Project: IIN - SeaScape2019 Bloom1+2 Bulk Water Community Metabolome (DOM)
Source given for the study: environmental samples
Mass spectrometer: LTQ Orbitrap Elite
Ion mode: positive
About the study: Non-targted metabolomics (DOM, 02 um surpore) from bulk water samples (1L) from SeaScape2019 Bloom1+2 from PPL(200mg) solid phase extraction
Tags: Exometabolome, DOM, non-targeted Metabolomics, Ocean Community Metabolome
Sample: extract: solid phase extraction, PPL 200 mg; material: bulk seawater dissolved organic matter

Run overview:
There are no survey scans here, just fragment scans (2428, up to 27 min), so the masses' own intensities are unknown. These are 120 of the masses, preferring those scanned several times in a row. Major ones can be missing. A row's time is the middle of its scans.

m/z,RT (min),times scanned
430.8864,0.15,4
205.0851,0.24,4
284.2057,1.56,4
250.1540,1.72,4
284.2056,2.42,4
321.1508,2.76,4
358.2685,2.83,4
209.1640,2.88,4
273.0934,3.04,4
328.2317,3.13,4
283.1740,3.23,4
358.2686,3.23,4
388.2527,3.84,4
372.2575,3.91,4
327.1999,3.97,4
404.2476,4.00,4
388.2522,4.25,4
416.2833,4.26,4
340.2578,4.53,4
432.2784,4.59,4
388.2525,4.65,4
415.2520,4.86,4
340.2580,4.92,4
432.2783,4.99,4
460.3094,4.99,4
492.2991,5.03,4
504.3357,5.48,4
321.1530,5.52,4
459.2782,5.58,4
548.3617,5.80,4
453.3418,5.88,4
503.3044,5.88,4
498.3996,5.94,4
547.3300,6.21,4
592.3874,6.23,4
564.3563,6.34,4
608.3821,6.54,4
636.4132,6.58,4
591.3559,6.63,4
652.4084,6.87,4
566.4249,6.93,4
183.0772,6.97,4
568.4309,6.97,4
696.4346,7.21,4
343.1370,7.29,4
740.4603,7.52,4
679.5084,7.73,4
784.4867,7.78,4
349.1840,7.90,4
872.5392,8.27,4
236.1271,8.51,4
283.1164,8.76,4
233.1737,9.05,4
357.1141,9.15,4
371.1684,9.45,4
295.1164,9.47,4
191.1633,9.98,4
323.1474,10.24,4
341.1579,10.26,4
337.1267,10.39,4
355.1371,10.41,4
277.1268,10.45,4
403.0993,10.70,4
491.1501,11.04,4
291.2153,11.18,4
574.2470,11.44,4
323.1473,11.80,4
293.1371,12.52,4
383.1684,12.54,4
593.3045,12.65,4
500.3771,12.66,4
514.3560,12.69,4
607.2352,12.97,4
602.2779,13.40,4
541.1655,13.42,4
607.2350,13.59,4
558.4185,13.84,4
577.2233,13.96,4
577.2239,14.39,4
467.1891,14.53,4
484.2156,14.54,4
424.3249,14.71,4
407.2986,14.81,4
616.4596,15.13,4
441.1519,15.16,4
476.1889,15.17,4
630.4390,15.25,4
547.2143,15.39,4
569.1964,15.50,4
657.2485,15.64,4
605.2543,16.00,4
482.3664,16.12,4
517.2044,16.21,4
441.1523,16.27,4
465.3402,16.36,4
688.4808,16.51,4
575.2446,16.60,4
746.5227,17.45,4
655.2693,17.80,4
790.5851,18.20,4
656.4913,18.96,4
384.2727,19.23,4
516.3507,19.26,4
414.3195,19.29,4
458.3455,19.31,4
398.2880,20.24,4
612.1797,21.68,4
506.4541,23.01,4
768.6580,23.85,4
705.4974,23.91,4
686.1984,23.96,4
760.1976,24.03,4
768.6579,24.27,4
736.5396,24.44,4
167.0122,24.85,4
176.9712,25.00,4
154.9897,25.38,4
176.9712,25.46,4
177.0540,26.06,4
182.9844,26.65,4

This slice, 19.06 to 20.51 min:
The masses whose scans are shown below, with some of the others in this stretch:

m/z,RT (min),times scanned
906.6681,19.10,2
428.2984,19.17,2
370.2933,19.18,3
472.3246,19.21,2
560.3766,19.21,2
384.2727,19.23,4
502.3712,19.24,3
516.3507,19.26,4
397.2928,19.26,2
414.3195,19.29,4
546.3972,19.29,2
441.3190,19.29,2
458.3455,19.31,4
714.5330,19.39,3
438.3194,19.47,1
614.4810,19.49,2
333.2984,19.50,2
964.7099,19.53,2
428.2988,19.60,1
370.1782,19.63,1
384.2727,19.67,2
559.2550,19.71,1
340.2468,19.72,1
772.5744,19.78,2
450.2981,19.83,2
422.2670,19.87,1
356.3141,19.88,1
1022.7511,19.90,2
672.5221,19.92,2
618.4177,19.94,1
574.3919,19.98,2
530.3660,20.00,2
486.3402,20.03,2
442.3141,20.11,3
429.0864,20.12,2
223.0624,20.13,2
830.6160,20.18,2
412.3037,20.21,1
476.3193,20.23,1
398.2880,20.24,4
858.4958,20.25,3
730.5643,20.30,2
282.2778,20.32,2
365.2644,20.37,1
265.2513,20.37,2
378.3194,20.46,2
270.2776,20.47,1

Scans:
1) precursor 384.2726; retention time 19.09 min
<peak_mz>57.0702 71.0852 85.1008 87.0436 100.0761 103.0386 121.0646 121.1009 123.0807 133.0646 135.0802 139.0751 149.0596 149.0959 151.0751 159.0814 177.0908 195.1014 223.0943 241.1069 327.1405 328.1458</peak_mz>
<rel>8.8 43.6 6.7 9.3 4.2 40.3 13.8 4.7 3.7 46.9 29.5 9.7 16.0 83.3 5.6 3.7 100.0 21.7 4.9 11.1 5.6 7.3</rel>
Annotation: C21H38NO5+; most likely C21H34O5 as [M+NH4]+. No structure assigned.
Peak assignments: m/z 241.1069 C12H17O5+ (C9H21N lost) | m/z 195.1014 C11H15O3+ (C10H23NO2 lost) | m/z 177.0908 C11H13O2+ | m/z 151.0751 C9H11O2+ | m/z 149.0959 C10H13O+ | m/z 149.0596 C9H9O2+ | m/z 139.0751 C8H11O2+ | m/z 135.0802 C9H11O+ | m/z 133.0646 C9H9O+ | m/z 121.1009 C9H13+ | m/z 121.0646 C8H9O+ | m/z 103.0386 C4H7O3+ | m/z 87.0436 C4H7O2+ | m/z 85.1008 C6H13+ | m/z 71.0852 C5H11+ | m/z 57.0702 C4H9+

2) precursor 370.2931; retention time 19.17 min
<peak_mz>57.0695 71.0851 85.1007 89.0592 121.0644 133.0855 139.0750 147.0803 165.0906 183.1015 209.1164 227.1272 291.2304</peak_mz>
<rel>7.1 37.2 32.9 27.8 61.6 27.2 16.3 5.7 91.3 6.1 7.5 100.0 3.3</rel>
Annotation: C21H40NO4+; most likely C21H36O4 as [M+NH4]+. No structure assigned. Likely class: Phenol ethers.
Peak assignments: m/z 227.1272 C12H19O4+ (C9H21N lost) | m/z 183.1015 C10H15O3+ (C11H25NO lost) | m/z 165.0906 C10H13O2+ | m/z 147.0803 C10H11O+ | m/z 139.0750 C8H11O2+ | m/z 121.0644 C8H9O+ | m/z 85.1007 C6H13+ | m/z 71.0851 C5H11+ | m/z 57.0695 C4H9+
Structure candidates for C21H36O4 [M+NH4]+, most likely first: CCCCCCC(C)(C)c1ccc(OCCOCCOCCO)cc1 0.29 | none of these 0.71

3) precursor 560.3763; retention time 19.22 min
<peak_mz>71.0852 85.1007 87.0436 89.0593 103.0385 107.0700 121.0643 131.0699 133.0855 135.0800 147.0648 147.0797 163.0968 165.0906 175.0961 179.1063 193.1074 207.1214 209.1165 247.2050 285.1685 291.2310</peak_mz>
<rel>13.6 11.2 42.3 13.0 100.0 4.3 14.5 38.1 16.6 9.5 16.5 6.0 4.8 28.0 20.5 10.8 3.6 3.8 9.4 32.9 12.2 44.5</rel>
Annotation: [M+NH4]+ of C29H50O9; a weak lead is CCCCCCCCCc1ccc(OCCOCCOCCOCCOCCOCCOCC(=O)O)cc1 or something close to it.
Peak assignments: m/z 291.2310 C19H31O2+ | m/z 285.1685 C15H25O5+ | m/z 247.2050 C17H27O+ | m/z 209.1165 C12H17O3+ | m/z 179.1063 C11H15O2+ | m/z 175.0961 C8H15O4+ | m/z 165.0906 C10H13O2+ | m/z 163.0968 C7H15O4+ | m/z 147.0797 C10H11O+ | m/z 147.0648 C6H11O4+ | m/z 135.0800 C9H11O+ | m/z 133.0855 C6H13O3+ | m/z 131.0699 C6H11O3+ | m/z 121.0643 C8H9O+ | m/z 107.0700 C4H11O3+ | m/z 103.0385 C4H7O3+ | m/z 89.0593 C4H9O2+ | m/z 87.0436 C4H7O2+ | m/z 85.1007 C6H13+ | m/z 71.0852 C5H11+
Structure candidates for C29H50O9 [M+NH4]+, most likely first: CCCCCCCCCc1ccc(OCCOCCOCCOCCOCCOCCOCC(=O)O)cc1 0.36 | CCC(C)CCC(CC)c1ccc(OCCOCCOCCOCCOCCOCCOCC(=O)O)cc1 0.08 | none of these 0.56

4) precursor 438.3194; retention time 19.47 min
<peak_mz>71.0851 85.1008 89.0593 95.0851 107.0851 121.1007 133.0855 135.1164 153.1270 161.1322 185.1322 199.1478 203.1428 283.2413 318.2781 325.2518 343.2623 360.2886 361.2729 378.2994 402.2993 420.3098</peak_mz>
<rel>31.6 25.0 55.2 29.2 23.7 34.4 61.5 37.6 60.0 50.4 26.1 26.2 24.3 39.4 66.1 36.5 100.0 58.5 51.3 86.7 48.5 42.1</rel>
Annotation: The ion is C25H44NO5+.
Peak assignments: m/z 420.3098 C25H42NO4+ (H2O lost) | m/z 402.2993 C25H40NO3+ (2 H2O lost) | m/z 378.2994 C23H40NO3+ (C2H4O2 lost) | m/z 361.2729 C23H37O3+ (C2H7NO2 lost) | m/z 360.2886 C23H38NO2+ (C2H6O3 lost) | m/z 343.2623 C23H35O2+ | m/z 325.2518 C23H33O+ | m/z 318.2781 C21H36NO+ (C4H8O4 lost) | m/z 203.1428 C14H19O+ | m/z 199.1478 C15H19+ | m/z 185.1322 C14H17+ | m/z 161.1322 C12H17+ | m/z 153.1270 C10H17O+ | m/z 135.1164 C10H15+ | m/z 121.1007 C9H13+ | m/z 107.0851 C8H11+ | m/z 95.0851 C7H11+ | m/z 85.1008 C6H13+ | m/z 71.0851 C5H11+

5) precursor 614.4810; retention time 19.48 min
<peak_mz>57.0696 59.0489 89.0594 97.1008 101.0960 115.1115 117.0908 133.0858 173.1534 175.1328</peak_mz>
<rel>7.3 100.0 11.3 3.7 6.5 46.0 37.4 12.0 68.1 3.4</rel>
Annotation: C31H68NO10+; most likely C31H64O10 as [M+NH4]+. No structure assigned. Likely class: Organooxygen compounds.
Peak assignments: m/z 173.1534 C10H21O2+ | m/z 133.0858 C6H13O3+ | m/z 117.0908 C6H13O2+ | m/z 115.1115 C7H15O+ | m/z 101.0960 C6H13O+ | m/z 89.0594 C4H9O2+ | m/z 59.0489 C3H7O+ | m/z 57.0696 C4H9+
Structure candidates for C31H64O10 [M+NH4]+, most likely first: CCCCOCC(C)OCC(C)OCC(C)OCC(C)OCC(C)OCC(C)OCC(C)OCC(C)OCC(C)O 0.46 | CCCCOC(C)COC(C)COC(C)COC(C)COC(C)COC(C)COC(C)COC(C)COC(C)CO 0.09 | none of these 0.45

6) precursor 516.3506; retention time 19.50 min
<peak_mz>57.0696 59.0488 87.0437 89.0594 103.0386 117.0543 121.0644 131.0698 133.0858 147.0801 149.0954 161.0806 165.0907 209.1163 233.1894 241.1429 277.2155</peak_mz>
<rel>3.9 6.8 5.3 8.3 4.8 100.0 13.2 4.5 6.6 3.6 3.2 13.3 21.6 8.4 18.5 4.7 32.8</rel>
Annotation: C27H50NO8+; most likely C27H46O8 as [M+NH4]+. No structure assigned. Likely class: Benzene and substituted derivatives.
Peak assignments: m/z 277.2155 C18H29O2+ | m/z 241.1429 C13H21O4+ | m/z 233.1894 C16H25O+ | m/z 209.1163 C12H17O3+ | m/z 165.0907 C10H13O2+ | m/z 161.0806 C7H13O4+ | m/z 131.0698 C6H11O3+ | m/z 121.0644 C8H9O+ | m/z 117.0543 C5H9O3+ | m/z 103.0386 C4H7O3+ | m/z 87.0437 C4H7O2+ | m/z 59.0488 C3H7O+
Structure candidates for C27H46O8 [M+NH4]+, most likely first: COC(=O)COCCOCCOCCOCCOCCOc1ccc(C(C)(C)CC(C)(C)C)cc1 (in silico) 0.23 | none of these 0.77

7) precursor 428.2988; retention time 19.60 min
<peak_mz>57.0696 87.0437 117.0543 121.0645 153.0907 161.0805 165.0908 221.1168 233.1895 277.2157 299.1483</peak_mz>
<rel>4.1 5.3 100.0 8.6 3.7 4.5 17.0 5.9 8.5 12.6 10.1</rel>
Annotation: C23H42NO6+; most likely C23H38O6 as [M+NH4]+. No structure assigned. Likely class: Benzene and substituted derivatives.
Peak assignments: m/z 299.1483 C15H23O6+ (C8H19N lost) | m/z 277.2157 C18H29O2+ (C5H13NO4 lost) | m/z 233.1895 C16H25O+ (C7H17NO5 lost) | m/z 221.1168 C13H17O3+ | m/z 165.0908 C10H13O2+ | m/z 161.0805 C7H13O4+ | m/z 121.0645 C8H9O+ | m/z 117.0543 C5H9O3+ | m/z 87.0437 C4H7O2+ | m/z 57.0696 C4H9+
Structure candidates for C23H38O6 [M+NH4]+, most likely first: COC(=O)COCCOCCOCCOc1ccc(C(C)(C)CC(C)(C)C)cc1 (in silico) 0.20 | CCCCCCCCc1ccc(OCCOCCOCCOCC(=O)OC)cc1 0.04 | none of these 0.76

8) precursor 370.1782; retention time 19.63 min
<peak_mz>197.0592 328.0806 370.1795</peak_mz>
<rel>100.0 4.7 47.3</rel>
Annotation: Ranked ion formulas (unconfirmed): C25H24NO2+ 0.79; C17H28N3O4S+ 0.20.

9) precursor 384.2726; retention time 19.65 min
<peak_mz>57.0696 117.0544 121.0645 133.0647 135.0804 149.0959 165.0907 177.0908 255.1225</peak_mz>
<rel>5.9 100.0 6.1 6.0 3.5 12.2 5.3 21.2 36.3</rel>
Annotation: C21H38NO5+; most likely C21H34O5 as [M+NH4]+. No structure assigned.
Peak assignments: m/z 255.1225 C13H19O5+ (C8H19N lost) | m/z 177.0908 C11H13O2+ | m/z 165.0907 C10H13O2+ | m/z 149.0959 C10H13O+ | m/z 133.0647 C9H9O+ | m/z 121.0645 C8H9O+ | m/z 117.0544 C5H9O3+ | m/z 57.0696 C4H9+
Structure candidates for C21H34O5 [M+NH4]+, most likely first: COC(=O)COCCOCCOc1ccc(C(C)(C)CC(C)(C)C)cc1 (in silico) 0.17 | none of these 0.83

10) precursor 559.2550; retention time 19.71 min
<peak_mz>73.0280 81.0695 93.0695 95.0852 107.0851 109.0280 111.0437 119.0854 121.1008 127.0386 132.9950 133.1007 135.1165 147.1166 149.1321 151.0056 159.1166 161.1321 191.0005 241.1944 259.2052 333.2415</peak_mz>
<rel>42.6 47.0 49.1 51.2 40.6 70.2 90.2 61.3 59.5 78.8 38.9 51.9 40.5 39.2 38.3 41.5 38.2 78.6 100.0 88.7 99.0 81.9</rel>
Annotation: Best ion formula, uncertain: C27H43O10S+.
Peak assignments: m/z 333.2415 C21H33O3+ | m/z 259.2052 C18H27O+ | m/z 241.1944 C18H25+ | m/z 191.0005 C6H7O5S+ | m/z 161.1321 C12H17+ | m/z 159.1166 C12H15+ | m/z 151.0056 C4H7O4S+ | m/z 149.1321 C11H17+ | m/z 147.1166 C11H15+ | m/z 135.1165 C10H15+ | m/z 133.1007 C10H13+ | m/z 132.9950 C4H5O3S+ | m/z 127.0386 C6H7O3+ | m/z 121.1008 C9H13+ | m/z 119.0854 C9H11+ | m/z 111.0437 C6H7O2+ | m/z 109.0280 C6H5O2+ | m/z 107.0851 C8H11+ | m/z 95.0852 C7H11+ | m/z 93.0695 C7H9+ | m/z 81.0695 C6H9+ | m/z 73.0280 C3H5O2+

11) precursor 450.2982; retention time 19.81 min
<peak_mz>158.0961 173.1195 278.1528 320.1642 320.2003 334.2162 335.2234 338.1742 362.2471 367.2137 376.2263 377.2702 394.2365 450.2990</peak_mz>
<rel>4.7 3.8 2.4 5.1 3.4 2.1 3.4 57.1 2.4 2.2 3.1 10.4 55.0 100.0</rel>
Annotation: C29H40NO3+; most likely C29H39NO3 as [M+H]+. No structure assigned.
Peak assignments: m/z 450.2990 precursor | m/z 394.2365 C25H32NO3+ (C4H8 lost) | m/z 377.2702 C26H35NO+• | m/z 376.2263 C25H30NO2+ (C4H10O lost) | m/z 362.2471 C25H32NO+ (C4H8O2 lost) | m/z 338.1742 C21H24NO3+ (C8H16 lost) | m/z 320.2003 C22H26NO+ (C7H14O2 lost) | m/z 320.1642 C21H22NO2+ (C8H18O lost) | m/z 278.1528 C19H20NO+ (C10H20O2 lost) | m/z 158.0961 C11H12N+

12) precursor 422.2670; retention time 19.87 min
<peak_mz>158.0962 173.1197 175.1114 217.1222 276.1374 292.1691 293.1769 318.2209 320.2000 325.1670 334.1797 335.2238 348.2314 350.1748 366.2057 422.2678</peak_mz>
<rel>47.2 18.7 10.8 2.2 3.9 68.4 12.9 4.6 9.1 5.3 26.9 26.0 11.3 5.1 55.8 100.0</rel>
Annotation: C27H36NO3+; most likely C27H35NO3 as [M+H]+. No structure assigned.
Peak assignments: m/z 422.2678 precursor | m/z 366.2057 C23H28NO3+ (C4H8 lost) | m/z 350.1748 C22H24NO3+ (C5H12 lost) | m/z 348.2314 C24H30NO+ (C3H6O2 lost) | m/z 335.2238 C23H29NO+• | m/z 334.1797 C22H24NO2+ (C5H12O lost) | m/z 320.2000 C22H26NO+ (C5H10O2 lost) | m/z 318.2209 C23H28N+ (C4H8O3 lost) | m/z 293.1769 C20H23NO+• | m/z 292.1691 C20H22NO+ (C7H14O2 lost) | m/z 276.1374 C19H18NO+ (C8H18O2 lost) | m/z 175.1114 C12H15O+ | m/z 173.1197 C12H15N+• | m/z 158.0962 C11H12N+

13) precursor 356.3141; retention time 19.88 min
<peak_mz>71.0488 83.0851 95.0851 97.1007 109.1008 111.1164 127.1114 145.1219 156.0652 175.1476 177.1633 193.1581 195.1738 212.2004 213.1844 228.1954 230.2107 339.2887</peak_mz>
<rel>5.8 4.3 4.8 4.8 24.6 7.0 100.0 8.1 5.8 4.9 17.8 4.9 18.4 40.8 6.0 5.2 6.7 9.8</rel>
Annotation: The ion is C21H42NO3+.
Peak assignments: m/z 339.2887 C21H39O3+ (NH3 lost) | m/z 230.2107 C13H28NO2+ (C8H14O lost) | m/z 228.1954 C13H26NO2+ (C8H16O lost) | m/z 213.1844 C13H25O2+ (C8H17NO lost) | m/z 212.2004 C13H26NO+ (C8H16O2 lost) | m/z 195.1738 C13H23O+ (C8H19NO2 lost) | m/z 193.1581 C13H21O+ | m/z 177.1633 C13H21+ | m/z 175.1476 C13H19+ | m/z 145.1219 C8H17O2+ | m/z 127.1114 C8H15O+ | m/z 111.1164 C8H15+ | m/z 109.1008 C8H13+ | m/z 97.1007 C7H13+ | m/z 95.0851 C7H11+ | m/z 83.0851 C6H11+ | m/z 71.0488 C4H7O+

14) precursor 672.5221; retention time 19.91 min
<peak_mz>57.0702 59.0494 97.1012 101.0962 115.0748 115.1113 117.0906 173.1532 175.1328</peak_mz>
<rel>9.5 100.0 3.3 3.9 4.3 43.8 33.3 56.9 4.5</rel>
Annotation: C34H74NO11+; most likely C34H70O11 as [M+NH4]+. No structure assigned. Likely class: Organooxygen compounds.
Peak assignments: m/z 175.1328 C9H19O3+ | m/z 173.1532 C10H21O2+ | m/z 117.0906 C6H13O2+ | m/z 115.1113 C7H15O+ | m/z 115.0748 C6H11O2+ | m/z 59.0494 C3H7O+ | m/z 57.0702 C4H9+
Structure candidates for C34H70O11 [M+NH4]+, most likely first: CCCCOC(C)COC(C)COC(C)COC(C)COC(C)COC(C)COC(C)COC(C)COC(C)COC(C)CO 0.20 | CCCCOCC(C)OCC(C)OCC(C)OCC(C)OCC(C)OCC(C)OCC(C)OCC(C)OCC(C)OCC(C)O (in silico) 0.18 | none of these 0.62

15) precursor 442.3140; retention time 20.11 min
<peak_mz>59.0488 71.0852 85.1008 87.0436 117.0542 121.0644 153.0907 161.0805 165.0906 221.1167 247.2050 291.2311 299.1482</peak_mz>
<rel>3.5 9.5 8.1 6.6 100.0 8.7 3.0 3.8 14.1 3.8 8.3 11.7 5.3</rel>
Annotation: The ion is C24H44NO6+. Likely class: Phenol ethers.
Peak assignments: m/z 299.1482 C15H23O6+ (C9H21N lost) | m/z 291.2311 C19H31O2+ (C5H13NO4 lost) | m/z 247.2050 C17H27O+ (C7H17NO5 lost) | m/z 165.0906 C10H13O2+ | m/z 121.0644 C8H9O+ | m/z 117.0542 C5H9O3+ | m/z 87.0436 C4H7O2+ | m/z 85.1008 C6H13+ | m/z 71.0852 C5H11+

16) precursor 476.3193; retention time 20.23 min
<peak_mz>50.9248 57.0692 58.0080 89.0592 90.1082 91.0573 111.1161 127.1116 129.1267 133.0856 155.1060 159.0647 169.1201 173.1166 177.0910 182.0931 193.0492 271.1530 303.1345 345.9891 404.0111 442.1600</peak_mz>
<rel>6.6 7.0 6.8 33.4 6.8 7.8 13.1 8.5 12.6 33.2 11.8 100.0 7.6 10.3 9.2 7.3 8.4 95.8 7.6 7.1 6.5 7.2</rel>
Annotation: C24H46NO8+; most likely C24H42O8 as [M+NH4]+. No structure assigned.
Peak assignments: m/z 271.1530 C14H23O5+ | m/z 193.0492 C10H9O4+ | m/z 177.0910 C11H13O2+ | m/z 173.1166 C9H17O3+ | m/z 159.0647 C7H11O4+ | m/z 155.1060 C9H15O2+ | m/z 133.0856 C6H13O3+ | m/z 129.1267 C8H17O+ | m/z 127.1116 C8H15O+ | m/z 111.1161 C8H15+ | m/z 89.0592 C4H9O2+ | m/z 57.0692 C4H9+

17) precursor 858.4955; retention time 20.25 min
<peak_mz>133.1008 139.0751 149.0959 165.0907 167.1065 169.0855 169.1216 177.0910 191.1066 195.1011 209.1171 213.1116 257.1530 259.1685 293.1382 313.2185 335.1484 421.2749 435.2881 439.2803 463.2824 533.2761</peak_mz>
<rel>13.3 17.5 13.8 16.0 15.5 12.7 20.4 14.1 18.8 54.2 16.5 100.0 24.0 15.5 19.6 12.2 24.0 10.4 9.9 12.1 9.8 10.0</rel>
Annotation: The ion is C47H72NO13+.
Peak assignments: m/z 533.2761 C32H39NO6+• | m/z 463.2824 C30H39O4+ | m/z 435.2881 C29H39O3+ | m/z 421.2749 C31H35N+• | m/z 335.1484 C18H23O6+ | m/z 293.1382 C16H21O5+ | m/z 259.1685 C17H23O2+ | m/z 257.1530 C17H21O2+ | m/z 213.1116 C11H17O4+ | m/z 209.1171 C12H17O3+ | m/z 195.1011 C11H15O3+ | m/z 191.1066 C12H15O2+ | m/z 177.0910 C11H13O2+ | m/z 169.1216 C10H17O2+ | m/z 169.0855 C9H13O3+ | m/z 167.1065 C10H15O2+ | m/z 165.0907 C10H13O2+ | m/z 149.0959 C10H13O+ | m/z 139.0751 C8H11O2+ | m/z 133.1008 C10H13+

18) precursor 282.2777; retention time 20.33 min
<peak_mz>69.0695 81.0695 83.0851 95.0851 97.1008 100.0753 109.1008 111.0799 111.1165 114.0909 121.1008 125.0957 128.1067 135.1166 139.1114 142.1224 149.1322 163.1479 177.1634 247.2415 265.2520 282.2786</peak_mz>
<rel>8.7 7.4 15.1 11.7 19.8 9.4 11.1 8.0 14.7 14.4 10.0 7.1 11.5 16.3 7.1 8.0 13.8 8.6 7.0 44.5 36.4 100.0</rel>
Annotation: A weak lead: FA 18:1 amide, C18H35NO, [M+H]+.
Peak assignments: m/z 282.2786 precursor | m/z 265.2520 C18H33O+ (NH3 lost) | m/z 247.2415 C18H31+ (H2O + NH3 lost) | m/z 149.1322 C11H17+ | m/z 142.1224 C8H16NO+ (C10H20 lost) | m/z 139.1114 C9H15O+ (C9H21N lost) | m/z 135.1166 C10H15+ | m/z 128.1067 C7H14NO+ (C11H22 lost) | m/z 125.0957 C8H13O+ (C10H23N lost) | m/z 121.1008 C9H13+ | m/z 114.0909 C6H12NO+ (C12H24 lost) | m/z 111.1165 C8H15+ (C10H21NO lost) | m/z 111.0799 C7H11O+ (C11H25N lost) | m/z 109.1008 C8H13+ (C10H23NO lost) | m/z 100.0753 C5H10NO+ (C13H26 lost) | m/z 97.1008 C7H13+ (C11H23NO lost) | m/z 95.0851 C7H11+ (C11H25NO lost) | m/z 83.0851 C6H11+ (C12H25NO lost) | m/z 81.0695 C6H9+ | m/z 69.0695 C5H9+

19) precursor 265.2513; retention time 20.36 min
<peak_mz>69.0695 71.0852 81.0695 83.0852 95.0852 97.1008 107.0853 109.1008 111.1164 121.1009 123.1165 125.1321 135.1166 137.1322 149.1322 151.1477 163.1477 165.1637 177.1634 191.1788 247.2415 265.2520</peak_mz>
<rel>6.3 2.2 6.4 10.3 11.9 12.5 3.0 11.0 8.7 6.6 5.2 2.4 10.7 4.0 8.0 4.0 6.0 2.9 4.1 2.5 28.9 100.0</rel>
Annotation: Elutes with scan 18, and the two masses fit one molecule, C18H35NO, as [M+H]+ there and [M+H-NH3]+ here. The ion is then C18H33O+.
Peak assignments: m/z 265.2520 precursor | m/z 247.2415 C18H31+ (H2O lost) | m/z 191.1788 C14H23+ (C4H10O lost) | m/z 177.1634 C13H21+ (C5H12O lost) | m/z 165.1637 C12H21+ (C6H12O lost) | m/z 163.1477 C12H19+ (C6H14O lost) | m/z 151.1477 C11H19+ (C7H14O lost) | m/z 149.1322 C11H17+ (C7H16O lost) | m/z 137.1322 C10H17+ (C8H16O lost) | m/z 135.1166 C10H15+ (C8H18O lost) | m/z 125.1321 C9H17+ (C9H16O lost) | m/z 123.1165 C9H15+ (C9H18O lost) | m/z 121.1009 C9H13+ (C9H20O lost) | m/z 111.1164 C8H15+ (C10H18O lost) | m/z 109.1008 C8H13+ (C10H20O lost) | m/z 107.0853 C8H11+ (C10H22O lost) | m/z 97.1008 C7H13+ (C11H20O lost) | m/z 95.0852 C7H11+ (C11H22O lost) | m/z 83.0852 C6H11+ (C12H22O lost) | m/z 81.0695 C6H9+ (C12H24O lost) | m/z 71.0852 C5H11+ (C13H22O lost) | m/z 69.0695 C5H9+ (C13H24O lost)

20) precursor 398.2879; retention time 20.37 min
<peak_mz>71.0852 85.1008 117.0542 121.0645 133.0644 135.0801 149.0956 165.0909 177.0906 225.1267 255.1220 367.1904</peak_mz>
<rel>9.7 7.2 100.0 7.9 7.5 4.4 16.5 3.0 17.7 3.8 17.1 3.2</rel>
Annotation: C22H40NO5+; most likely C22H36O5 as [M+NH4]+. No structure assigned. Likely class: Phenol ethers.
Peak assignments: m/z 255.1220 C13H19O5+ (C9H21N lost) | m/z 177.0906 C11H13O2+ | m/z 149.0956 C10H13O+ | m/z 135.0801 C9H11O+ | m/z 133.0644 C9H9O+ | m/z 121.0645 C8H9O+ | m/z 117.0542 C5H9O3+ | m/z 85.1008 C6H13+ | m/z 71.0852 C5H11+

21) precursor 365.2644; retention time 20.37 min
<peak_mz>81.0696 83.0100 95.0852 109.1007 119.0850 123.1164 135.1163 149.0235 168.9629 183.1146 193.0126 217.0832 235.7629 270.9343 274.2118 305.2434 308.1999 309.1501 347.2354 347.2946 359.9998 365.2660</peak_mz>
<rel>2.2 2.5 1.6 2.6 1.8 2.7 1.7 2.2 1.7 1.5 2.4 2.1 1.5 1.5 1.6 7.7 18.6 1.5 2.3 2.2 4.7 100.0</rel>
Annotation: Best ion formula, uncertain: C20H38NaO4+. Another ion of the same compound would help confirm this.

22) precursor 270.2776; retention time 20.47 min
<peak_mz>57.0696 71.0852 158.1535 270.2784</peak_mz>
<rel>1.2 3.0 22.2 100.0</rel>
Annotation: C17H36NO+; most likely C17H35NO as [M+H]+. No structure assigned.
Peak assignments: m/z 270.2784 precursor | m/z 158.1535 C9H20NO+ (C8H16 lost) | m/z 71.0852 C5H11+ (C12H25NO lost) | m/z 57.0696 C4H9+
Structure candidates for C17H35NO [M+H]+, most likely first: N,N-bis(2-ethylhexyl)formamide, CCCCC(CC)CN(C=O)CC(CC)CCCC 0.28 | N,N-dioctylformamide, CCCCCCCCN(C=O)CCCCCCCC 0.06 | N-octylnonanamide, CCCCCCCCNC(=O)CCCCCCCC 0.04 | none of these 0.62

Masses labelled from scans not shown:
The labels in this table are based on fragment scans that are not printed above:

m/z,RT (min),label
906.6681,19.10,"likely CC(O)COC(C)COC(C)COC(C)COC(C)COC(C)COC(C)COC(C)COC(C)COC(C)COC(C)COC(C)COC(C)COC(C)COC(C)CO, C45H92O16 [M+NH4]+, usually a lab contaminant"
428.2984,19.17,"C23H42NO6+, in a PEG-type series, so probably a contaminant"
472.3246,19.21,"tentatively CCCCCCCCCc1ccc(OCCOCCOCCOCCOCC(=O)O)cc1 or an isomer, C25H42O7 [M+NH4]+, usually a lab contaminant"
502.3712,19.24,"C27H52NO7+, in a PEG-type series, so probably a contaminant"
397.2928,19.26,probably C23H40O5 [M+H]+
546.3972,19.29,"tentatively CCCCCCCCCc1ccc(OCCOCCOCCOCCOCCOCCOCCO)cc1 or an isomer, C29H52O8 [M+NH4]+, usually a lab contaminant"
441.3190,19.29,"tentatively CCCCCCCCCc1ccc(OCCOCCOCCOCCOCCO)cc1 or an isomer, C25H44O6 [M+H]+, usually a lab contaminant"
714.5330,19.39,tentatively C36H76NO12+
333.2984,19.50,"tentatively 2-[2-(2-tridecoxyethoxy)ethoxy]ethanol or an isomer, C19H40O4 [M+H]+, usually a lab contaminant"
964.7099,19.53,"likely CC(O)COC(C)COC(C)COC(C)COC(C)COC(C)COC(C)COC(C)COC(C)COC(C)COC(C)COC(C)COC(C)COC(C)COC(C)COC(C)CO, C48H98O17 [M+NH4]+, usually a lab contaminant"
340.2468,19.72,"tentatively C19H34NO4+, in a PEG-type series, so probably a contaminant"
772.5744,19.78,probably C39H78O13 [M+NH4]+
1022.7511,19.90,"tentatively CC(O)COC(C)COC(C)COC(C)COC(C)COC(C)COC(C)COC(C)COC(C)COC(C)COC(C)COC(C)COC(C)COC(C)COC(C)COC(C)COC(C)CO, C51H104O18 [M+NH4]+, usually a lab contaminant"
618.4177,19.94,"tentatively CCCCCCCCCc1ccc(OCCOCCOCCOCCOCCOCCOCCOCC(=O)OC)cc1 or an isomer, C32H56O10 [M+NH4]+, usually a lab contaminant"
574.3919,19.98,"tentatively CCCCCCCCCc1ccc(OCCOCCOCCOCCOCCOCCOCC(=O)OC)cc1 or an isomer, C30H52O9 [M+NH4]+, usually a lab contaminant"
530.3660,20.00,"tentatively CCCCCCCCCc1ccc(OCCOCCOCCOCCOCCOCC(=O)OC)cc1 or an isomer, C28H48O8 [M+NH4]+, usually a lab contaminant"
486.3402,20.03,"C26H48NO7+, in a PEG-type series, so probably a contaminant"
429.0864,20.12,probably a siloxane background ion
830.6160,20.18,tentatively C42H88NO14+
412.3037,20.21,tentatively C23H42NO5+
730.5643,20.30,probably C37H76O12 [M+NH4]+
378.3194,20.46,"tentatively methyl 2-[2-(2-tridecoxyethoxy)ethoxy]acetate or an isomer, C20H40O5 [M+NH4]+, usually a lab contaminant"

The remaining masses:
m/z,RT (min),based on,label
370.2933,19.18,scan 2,"probably C21H36O4 [M+NH4]+, in a PEG-type series, so probably a contaminant"
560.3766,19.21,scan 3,"tentatively CCCCCCCCCc1ccc(OCCOCCOCCOCCOCCOCCOCC(=O)O)cc1 or an isomer, C29H50O9 [M+NH4]+, usually a lab contaminant"
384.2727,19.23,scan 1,"probably C21H34O5 [M+NH4]+, in a PEG-type series, so probably a contaminant"
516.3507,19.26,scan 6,"probably C27H46O8 [M+NH4]+, in a PEG-type series, so probably a contaminant"
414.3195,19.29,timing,probably [M+NH4]+ of the molecule that gives 397.2928 (C23H40O5)
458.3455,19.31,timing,"probably [M+NH4]+ of the molecule that gives 441.3190 (tentatively CCCCCCCCCc1ccc(OCCOCCOCCOCCOCCO)cc1 or an isomer), usually a lab contaminant"
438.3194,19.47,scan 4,C25H44NO5+
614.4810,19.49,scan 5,probably C31H64O10 [M+NH4]+
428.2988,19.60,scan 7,"probably C23H38O6 [M+NH4]+, in a PEG-type series, so probably a contaminant"
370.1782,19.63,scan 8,unassigned
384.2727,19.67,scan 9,"probably C21H34O5 [M+NH4]+, in a PEG-type series, so probably a contaminant"
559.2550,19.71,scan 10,tentatively C27H43O10S+
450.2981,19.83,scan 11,probably C29H39NO3 [M+H]+
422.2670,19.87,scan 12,probably C27H35NO3 [M+H]+
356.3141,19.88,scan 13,C21H42NO3+
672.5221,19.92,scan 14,probably C34H70O11 [M+NH4]+
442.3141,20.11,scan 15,"C24H44NO6+, in a PEG-type series, so probably a contaminant"
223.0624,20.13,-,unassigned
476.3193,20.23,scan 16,probably C24H42O8 [M+NH4]+
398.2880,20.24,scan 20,"probably C22H36O5 [M+NH4]+, in a PEG-type series, so probably a contaminant"
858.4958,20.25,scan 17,C47H72NO13+
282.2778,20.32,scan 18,"tentatively FA 18:1 amide, C18H35NO [M+H]+, usually a lab contaminant"
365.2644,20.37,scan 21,tentatively C20H38NaO4+
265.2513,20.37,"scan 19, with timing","probably [M+H-NH3]+ of the molecule that gives 282.2778 (tentatively FA 18:1 amide), usually a lab contaminant"
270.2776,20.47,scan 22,probably C17H35NO [M+H]+

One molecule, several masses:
- At 19.26 min, 2 masses probably come from one molecule, C23H40O5: 397.2928 [M+H]+ and 414.3195 [M+NH4]+.
- At 19.29 min, 2 masses probably come from one molecule, tentatively CCCCCCCCCc1ccc(OCCOCCOCCOCCOCCO)cc1 or an isomer (C25H44O6), usually a lab contaminant: 441.3190 [M+H]+ and 458.3455 [M+NH4]+.
- At 20.32 min, 2 masses probably come from one molecule, tentatively FA 18:1 amide (C18H35NO), usually a lab contaminant: 282.2778 [M+H]+ and 265.2513 [M+H-NH3]+.